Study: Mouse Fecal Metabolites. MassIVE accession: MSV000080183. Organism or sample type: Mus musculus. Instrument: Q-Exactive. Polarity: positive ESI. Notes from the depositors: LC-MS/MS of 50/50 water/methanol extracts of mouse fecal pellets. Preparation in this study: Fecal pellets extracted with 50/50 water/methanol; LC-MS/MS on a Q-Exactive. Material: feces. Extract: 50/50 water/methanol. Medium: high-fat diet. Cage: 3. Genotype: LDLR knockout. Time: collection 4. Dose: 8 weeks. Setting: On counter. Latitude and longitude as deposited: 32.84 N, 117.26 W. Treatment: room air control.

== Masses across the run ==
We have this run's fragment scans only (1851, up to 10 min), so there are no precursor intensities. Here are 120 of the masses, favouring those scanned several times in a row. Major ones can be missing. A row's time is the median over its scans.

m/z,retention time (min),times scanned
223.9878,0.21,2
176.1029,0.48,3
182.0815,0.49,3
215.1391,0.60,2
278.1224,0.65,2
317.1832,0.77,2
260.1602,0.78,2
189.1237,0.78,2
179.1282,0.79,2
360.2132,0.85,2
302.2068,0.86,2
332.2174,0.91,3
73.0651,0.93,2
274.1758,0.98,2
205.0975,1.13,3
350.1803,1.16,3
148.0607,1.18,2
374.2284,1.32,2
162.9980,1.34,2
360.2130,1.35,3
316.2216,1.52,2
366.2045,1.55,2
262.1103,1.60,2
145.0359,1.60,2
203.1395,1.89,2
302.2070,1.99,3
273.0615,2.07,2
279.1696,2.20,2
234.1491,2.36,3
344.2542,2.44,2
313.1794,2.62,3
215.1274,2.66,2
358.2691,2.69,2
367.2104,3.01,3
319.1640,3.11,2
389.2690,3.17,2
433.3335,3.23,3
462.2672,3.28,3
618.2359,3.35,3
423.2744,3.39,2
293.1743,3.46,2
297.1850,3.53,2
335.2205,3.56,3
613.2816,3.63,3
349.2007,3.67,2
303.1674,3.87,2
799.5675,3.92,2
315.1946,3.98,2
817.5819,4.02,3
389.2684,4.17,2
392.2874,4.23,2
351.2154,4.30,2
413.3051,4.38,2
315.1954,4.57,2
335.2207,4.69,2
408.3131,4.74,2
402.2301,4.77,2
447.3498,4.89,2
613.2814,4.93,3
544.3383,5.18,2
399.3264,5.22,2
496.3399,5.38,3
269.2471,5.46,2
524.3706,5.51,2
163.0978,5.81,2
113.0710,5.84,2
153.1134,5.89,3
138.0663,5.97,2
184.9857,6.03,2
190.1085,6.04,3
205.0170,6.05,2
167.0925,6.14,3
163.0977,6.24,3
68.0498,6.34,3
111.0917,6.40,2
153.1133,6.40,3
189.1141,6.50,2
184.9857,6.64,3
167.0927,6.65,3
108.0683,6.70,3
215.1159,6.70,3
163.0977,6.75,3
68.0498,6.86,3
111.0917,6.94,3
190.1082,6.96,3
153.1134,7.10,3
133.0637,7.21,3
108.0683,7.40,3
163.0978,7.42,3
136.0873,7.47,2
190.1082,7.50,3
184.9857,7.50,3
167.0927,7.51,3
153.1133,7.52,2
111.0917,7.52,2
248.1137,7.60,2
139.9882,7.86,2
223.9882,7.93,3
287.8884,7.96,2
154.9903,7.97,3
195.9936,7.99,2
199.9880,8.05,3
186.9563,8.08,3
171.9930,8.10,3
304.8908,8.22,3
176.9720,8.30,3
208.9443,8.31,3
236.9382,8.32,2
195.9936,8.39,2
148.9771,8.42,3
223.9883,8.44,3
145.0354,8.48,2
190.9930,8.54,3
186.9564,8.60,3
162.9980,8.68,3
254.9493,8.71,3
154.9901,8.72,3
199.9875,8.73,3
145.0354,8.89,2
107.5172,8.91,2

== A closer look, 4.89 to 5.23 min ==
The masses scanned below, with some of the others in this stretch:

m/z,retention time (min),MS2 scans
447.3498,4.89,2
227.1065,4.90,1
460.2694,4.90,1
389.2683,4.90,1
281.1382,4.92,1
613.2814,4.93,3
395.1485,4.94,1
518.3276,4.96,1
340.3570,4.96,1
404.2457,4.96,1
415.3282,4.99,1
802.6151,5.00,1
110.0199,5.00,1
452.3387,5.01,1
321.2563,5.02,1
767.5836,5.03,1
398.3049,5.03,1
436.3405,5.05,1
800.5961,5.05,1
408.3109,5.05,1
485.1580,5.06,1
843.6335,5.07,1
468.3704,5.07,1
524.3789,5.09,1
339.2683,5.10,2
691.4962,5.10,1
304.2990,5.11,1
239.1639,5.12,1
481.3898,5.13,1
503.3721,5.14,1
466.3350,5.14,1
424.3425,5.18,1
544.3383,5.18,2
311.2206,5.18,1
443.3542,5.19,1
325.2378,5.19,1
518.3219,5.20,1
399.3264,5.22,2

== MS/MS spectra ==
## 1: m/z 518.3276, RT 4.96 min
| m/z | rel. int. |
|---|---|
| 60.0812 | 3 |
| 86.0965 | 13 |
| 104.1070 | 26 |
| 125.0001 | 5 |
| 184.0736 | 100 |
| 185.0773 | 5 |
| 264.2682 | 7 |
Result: Likely formula C26H48NO7P ([M+H]+, ion C26H49NO7P+). Likely class: Glycerophospholipids.
Peak formulas, by exact mass:
- 264.2682 C18H34N+
- 184.0736 C5H15NO4P+
- 125.0001 C2H6O4P+
- 104.1070 C5H14NO+
- 86.0965 C5H12N+

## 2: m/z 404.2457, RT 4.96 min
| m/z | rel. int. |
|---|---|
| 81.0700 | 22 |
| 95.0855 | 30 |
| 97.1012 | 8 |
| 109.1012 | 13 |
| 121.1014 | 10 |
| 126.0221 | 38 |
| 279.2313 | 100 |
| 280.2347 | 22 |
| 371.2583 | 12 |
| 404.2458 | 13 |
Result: Tentatively the lipid FA 18:2;O amide of taurine (C20H37NO5S, [M+H]+).
Peak formulas, by exact mass:
- 404.2458 precursor
- 279.2313 C18H31O2+ loss of C2H7NO3S
- 126.0221 C2H8NO3S+
- 121.1014 C9H13+
- 109.1012 C8H13+
- 97.1012 C7H13+
- 95.0855 C7H11+
- 81.0700 C6H9+

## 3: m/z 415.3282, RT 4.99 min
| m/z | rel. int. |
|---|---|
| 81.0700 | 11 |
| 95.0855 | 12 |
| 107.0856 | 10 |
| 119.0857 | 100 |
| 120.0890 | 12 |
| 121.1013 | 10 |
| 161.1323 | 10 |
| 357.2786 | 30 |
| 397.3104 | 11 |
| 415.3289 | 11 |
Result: By mass alone: 161.1323 C12H17+, 121.1013 C9H13+, 119.0857 C9H11+, 107.0856 C8H11+, 95.0855 C7H11+, 81.0700 C6H9+.

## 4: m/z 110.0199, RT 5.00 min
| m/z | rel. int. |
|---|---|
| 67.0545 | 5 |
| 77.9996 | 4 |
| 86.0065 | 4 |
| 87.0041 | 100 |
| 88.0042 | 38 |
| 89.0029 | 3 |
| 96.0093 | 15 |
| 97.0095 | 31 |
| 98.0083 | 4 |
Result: Likely inorganic or metal-containing ion. This scan alone may not settle the call.

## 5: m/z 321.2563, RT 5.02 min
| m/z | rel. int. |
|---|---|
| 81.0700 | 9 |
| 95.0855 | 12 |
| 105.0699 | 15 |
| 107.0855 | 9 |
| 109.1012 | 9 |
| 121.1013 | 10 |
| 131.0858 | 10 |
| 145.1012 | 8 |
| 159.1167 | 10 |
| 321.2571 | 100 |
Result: Best ion formula, uncertain: C24H33+.
Peak formulas, by exact mass:
- 321.2571 precursor
- 159.1167 C12H15+ loss of C12H18
- 145.1012 C11H13+ loss of C13H20
- 131.0858 C10H11+ loss of C14H22
- 121.1013 C9H13+
- 109.1012 C8H13+
- 107.0855 C8H11+
- 105.0699 C8H9+
- 95.0855 C7H11+
- 81.0700 C6H9+

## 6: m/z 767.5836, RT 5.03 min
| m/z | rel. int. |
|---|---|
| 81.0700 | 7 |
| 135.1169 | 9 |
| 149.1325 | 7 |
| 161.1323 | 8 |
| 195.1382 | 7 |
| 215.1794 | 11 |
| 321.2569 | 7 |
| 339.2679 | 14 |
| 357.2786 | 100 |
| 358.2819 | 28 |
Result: Likely formula C48H78O7 ([M+H]+, ion C48H79O7+). Likely class: Steroids and steroid derivatives.
Possible structures for C48H78O7 [M+H]+ (probability):
- CC(CCC(=O)OC1CCC2(C)C(C1)CC(O)C1C2CCC2(C)C(C(C)CCC(=O)O)CCC12)C1CCC2C3C(O)CC4CC(O)CCC4(C)C3CCC12C 0.12
- CC(CCC(=O)OC1CCC2(C)C(CCC3C2CC(O)C2(C)C(C(C)CCC(=O)O)CCC32)C1)C1CCC2C3CCC4CC(O)CCC4(C)C3CC(O)C12C 0.08
- CC(CCC(=O)O)C1CCC2C3C(O)CC4CC(OC(=O)CCC(C)C5CCC6C7CCC8CC(O)CCC8(C)C7CC(O)C56C)CCC4(C)C3CCC12C 0.03
- CC(CCC(=O)OC1CCC2(C)C(C1)CC(O)C1C2CCC2(C)C(C(C)CCC(=O)O)CCC12)C1CCC2C3CC(O)C4CC(O)CCC4(C)C3CCC12C 0.03
- CC(CCC(=O)OC1CC2CC(O)CCC2(C)C2CCC3(C)C(C(C)CCC(=O)O)CCC3C12)C1CCC2C3C(O)CC4CC(O)CCC4(C)C3CCC12C 0.03
- something else 0.71
Peak formulas, by exact mass:
- 357.2786 C24H37O2+
- 339.2679 C24H35O+
- 321.2569 C24H33+
- 215.1794 C16H23+
- 195.1382 C12H19O2+
- 161.1323 C12H17+
- 149.1325 C11H17+
- 135.1169 C10H15+
- 81.0700 C6H9+

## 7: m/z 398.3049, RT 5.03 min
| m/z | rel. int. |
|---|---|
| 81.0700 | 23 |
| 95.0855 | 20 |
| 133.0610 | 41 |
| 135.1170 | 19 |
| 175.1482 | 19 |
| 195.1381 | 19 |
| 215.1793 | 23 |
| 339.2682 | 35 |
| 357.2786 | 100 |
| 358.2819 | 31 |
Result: Best ion formula, uncertain: C26H40NO2+.
Possible structures for C26H43NO4 [M+H-2H2O]+ (probability):
- CC(=O)NC1CC2CC(O)CCC2(C)C2CCC3(C)C(C(C)CCC(=O)O)CCC3C12 0.10
- CC(=O)NC1CCC2(C)C(C1)CC(O)C1C2CCC2(C)C(C(C)CCC(=O)O)CCC12 (in silico) 0.07
- something else 0.83
Peak formulas, by exact mass:
- 357.2786 C24H37O2+ loss of C2H3N
- 339.2682 C24H35O+ loss of C2H5NO
- 215.1793 C16H23+ loss of C10H17NO2
- 195.1381 C12H19O2+
- 175.1482 C13H19+
- 135.1170 C10H15+
- 95.0855 C7H11+
- 81.0700 C6H9+

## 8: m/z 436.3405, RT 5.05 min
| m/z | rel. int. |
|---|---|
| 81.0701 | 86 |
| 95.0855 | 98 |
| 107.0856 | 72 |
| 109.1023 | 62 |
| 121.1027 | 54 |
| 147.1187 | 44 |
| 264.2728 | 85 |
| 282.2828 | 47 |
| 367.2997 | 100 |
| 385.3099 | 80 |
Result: Best ion formula, uncertain: C26H46NO4+.

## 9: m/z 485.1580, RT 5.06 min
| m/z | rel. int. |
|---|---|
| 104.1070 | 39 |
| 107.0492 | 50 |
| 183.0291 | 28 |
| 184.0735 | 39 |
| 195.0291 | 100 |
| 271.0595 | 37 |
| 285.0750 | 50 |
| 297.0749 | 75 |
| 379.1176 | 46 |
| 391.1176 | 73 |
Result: By mass alone: 104.1070 C5H14NO+. Commonly read as 104.1070 (choline), though other structures fit.

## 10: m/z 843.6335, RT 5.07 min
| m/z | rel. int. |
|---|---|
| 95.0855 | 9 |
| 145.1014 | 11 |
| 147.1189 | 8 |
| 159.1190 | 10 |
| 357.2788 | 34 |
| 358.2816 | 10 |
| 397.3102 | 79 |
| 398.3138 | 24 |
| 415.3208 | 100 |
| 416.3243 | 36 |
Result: By mass alone: 145.1014 C11H13+, 95.0855 C7H11+.

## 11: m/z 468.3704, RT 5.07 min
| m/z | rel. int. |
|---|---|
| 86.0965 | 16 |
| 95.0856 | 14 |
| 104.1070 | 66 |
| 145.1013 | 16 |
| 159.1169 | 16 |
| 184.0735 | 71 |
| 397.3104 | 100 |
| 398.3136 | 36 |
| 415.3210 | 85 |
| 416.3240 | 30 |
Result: By mass alone: 159.1169 C12H15+, 145.1013 C11H13+, 104.1070 C5H14NO+, 95.0856 C7H11+, 86.0965 C5H12N+. Commonly read as 104.1070 (choline), though other structures fit.

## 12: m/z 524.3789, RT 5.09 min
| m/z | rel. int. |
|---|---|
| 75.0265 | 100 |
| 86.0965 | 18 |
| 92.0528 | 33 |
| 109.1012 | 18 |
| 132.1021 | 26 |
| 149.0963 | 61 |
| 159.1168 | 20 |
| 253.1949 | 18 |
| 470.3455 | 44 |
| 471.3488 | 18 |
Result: Likely formula C30H53NO4S ([M+H]+, ion C30H54NO4S+). Likely class: Steroids and steroid derivatives. This scan alone may not settle the call.
Possible structures for C30H53NO4S [M+H]+ (probability):
- CSCCNC(=O)C(C)CCCC(C)C1CCC2C3C(O)CC4CC(O)CCC4(C)C3CC(O)C12C (in silico) 0.17
- something else 0.83
Peak formulas, by exact mass:
- 470.3455 C30H48NOS+ loss of 3 H2O
- 253.1949 C19H25+
- 159.1168 C12H15+
- 149.0963 C10H13O+
- 132.1021 C6H14NO2+
- 109.1012 C8H13+
- 92.0528 C3H10NS+
- 86.0965 C5H12N+
- 75.0265 C3H7S+

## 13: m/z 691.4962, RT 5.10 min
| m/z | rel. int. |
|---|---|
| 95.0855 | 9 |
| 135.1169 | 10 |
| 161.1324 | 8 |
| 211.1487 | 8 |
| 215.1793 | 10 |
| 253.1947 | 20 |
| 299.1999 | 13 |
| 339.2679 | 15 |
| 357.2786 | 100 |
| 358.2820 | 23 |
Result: By mass alone: 161.1324 C12H17+, 135.1169 C10H15+, 95.0855 C7H11+.

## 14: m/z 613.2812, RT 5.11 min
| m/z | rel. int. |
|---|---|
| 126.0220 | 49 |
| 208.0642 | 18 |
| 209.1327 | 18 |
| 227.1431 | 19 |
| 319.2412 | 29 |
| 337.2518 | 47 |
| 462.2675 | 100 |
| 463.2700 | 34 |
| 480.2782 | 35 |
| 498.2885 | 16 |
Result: Tentatively 3-Sulfocholyltaurine, CC(CCC(=O)NCCS(=O)(=O)O)C1CCC2C3C(O)CC4CC(OS(=O)(=O)O)CCC4(C)C3CC(O)C12C or a related isomer (C26H45NO10S2, [M+NH4]+). Likely class: Steroids and steroid derivatives.
Possible structures for C26H45NO10S2 [M+NH4]+ (probability):
- 3-Sulfocholyltaurine, CC(CCC(=O)NCCS(=O)(=O)O)C1CCC2C3C(O)CC4CC(OS(=O)(=O)O)CCC4(C)C3CC(O)C12C 0.28
- CC(CCC(=O)NCCS(=O)(=O)O)C1CCC2C3C(OS(=O)(=O)O)CC4CC(O)CCC4(C)C3CC(O)C12C 0.14
- CC(CCC(=O)NCCS(=O)(=O)O)C1CCC2C3C(O)CC4CC(O)CCC4(C)C3CC(OS(=O)(=O)O)C12C (in silico) 0.03
- something else 0.55
Peak formulas, by exact mass:
- 498.2885 C23H48NO6S2+ loss of C3HNO4
- 462.2675 C22H40NO9+ loss of C4H9NOS2
- 227.1431 C16H19O+
- 208.0642 C7H14NO4S+
- 126.0220 C2H8NO3S+

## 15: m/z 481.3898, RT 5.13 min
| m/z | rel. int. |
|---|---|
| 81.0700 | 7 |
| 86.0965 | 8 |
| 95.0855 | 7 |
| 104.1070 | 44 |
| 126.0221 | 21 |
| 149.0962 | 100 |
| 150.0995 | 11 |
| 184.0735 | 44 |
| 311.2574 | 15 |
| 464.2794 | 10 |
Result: By mass alone: 104.1070 C5H14NO+, 95.0855 C7H11+, 86.0965 C5H12N+, 81.0700 C6H9+. Commonly read as 104.1070 (choline), though other structures fit.

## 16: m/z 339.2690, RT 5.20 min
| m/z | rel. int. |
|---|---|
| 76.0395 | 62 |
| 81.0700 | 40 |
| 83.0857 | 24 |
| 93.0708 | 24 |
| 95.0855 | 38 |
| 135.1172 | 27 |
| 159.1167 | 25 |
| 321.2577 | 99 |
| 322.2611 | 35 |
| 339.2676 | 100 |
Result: Tentatively the lipid FA 24:6 (C24H36O2, [M+H-H2O]+).
Peak formulas, by exact mass:
- 339.2676 precursor
- 321.2577 C24H33+ loss of H2O
- 159.1167 C12H15+ loss of C12H20O
- 135.1172 C10H15+
- 95.0855 C7H11+
- 93.0708 C7H9+
- 83.0857 C6H11+
- 81.0700 C6H9+

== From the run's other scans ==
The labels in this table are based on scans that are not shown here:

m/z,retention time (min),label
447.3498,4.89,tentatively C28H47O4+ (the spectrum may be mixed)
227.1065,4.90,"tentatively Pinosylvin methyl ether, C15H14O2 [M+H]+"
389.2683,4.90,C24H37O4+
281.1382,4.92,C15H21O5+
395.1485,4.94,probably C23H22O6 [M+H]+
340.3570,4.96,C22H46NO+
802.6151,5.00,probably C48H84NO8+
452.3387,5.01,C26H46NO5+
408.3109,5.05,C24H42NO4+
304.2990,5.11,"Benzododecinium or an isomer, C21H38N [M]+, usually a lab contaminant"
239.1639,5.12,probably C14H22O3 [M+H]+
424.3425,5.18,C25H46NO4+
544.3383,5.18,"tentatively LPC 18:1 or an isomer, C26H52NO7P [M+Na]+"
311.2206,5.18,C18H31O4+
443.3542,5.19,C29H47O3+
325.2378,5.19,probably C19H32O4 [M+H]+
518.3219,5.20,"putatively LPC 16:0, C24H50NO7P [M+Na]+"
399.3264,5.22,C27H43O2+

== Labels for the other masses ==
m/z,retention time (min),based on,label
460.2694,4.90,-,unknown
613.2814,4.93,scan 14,"tentatively 3-Sulfocholyltaurine or an isomer, C26H45NO10S2 [M+NH4]+"
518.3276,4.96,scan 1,probably C26H48NO7P [M+H]+
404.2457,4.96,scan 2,"tentatively FA 18:2;O amide of taurine, C20H37NO5S [M+H]+"
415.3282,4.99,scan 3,unknown
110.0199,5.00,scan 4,probably an inorganic or metal-containing ion
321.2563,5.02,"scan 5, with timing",probably [M+H-2H2O]+ of the molecule that gives 339.2683 (tentatively FA 24:6)
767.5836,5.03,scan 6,probably C48H78O7 [M+H]+
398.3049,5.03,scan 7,tentatively C26H40NO2+
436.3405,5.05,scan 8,tentatively C26H46NO4+
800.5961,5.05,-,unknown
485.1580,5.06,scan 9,unknown
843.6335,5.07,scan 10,unknown
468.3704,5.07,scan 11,unknown
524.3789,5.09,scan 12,probably C30H53NO4S [M+H]+
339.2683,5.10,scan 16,"tentatively FA 24:6, C24H36O2 [M+H-H2O]+"
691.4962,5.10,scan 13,unknown
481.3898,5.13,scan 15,unknown
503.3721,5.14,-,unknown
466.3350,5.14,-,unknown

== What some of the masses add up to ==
- At 5.10 min, 2 masses probably come from one molecule, tentatively FA 24:6 (C24H36O2): 339.2683 [M+H-H2O]+ and 321.2563 [M+H-2H2O]+.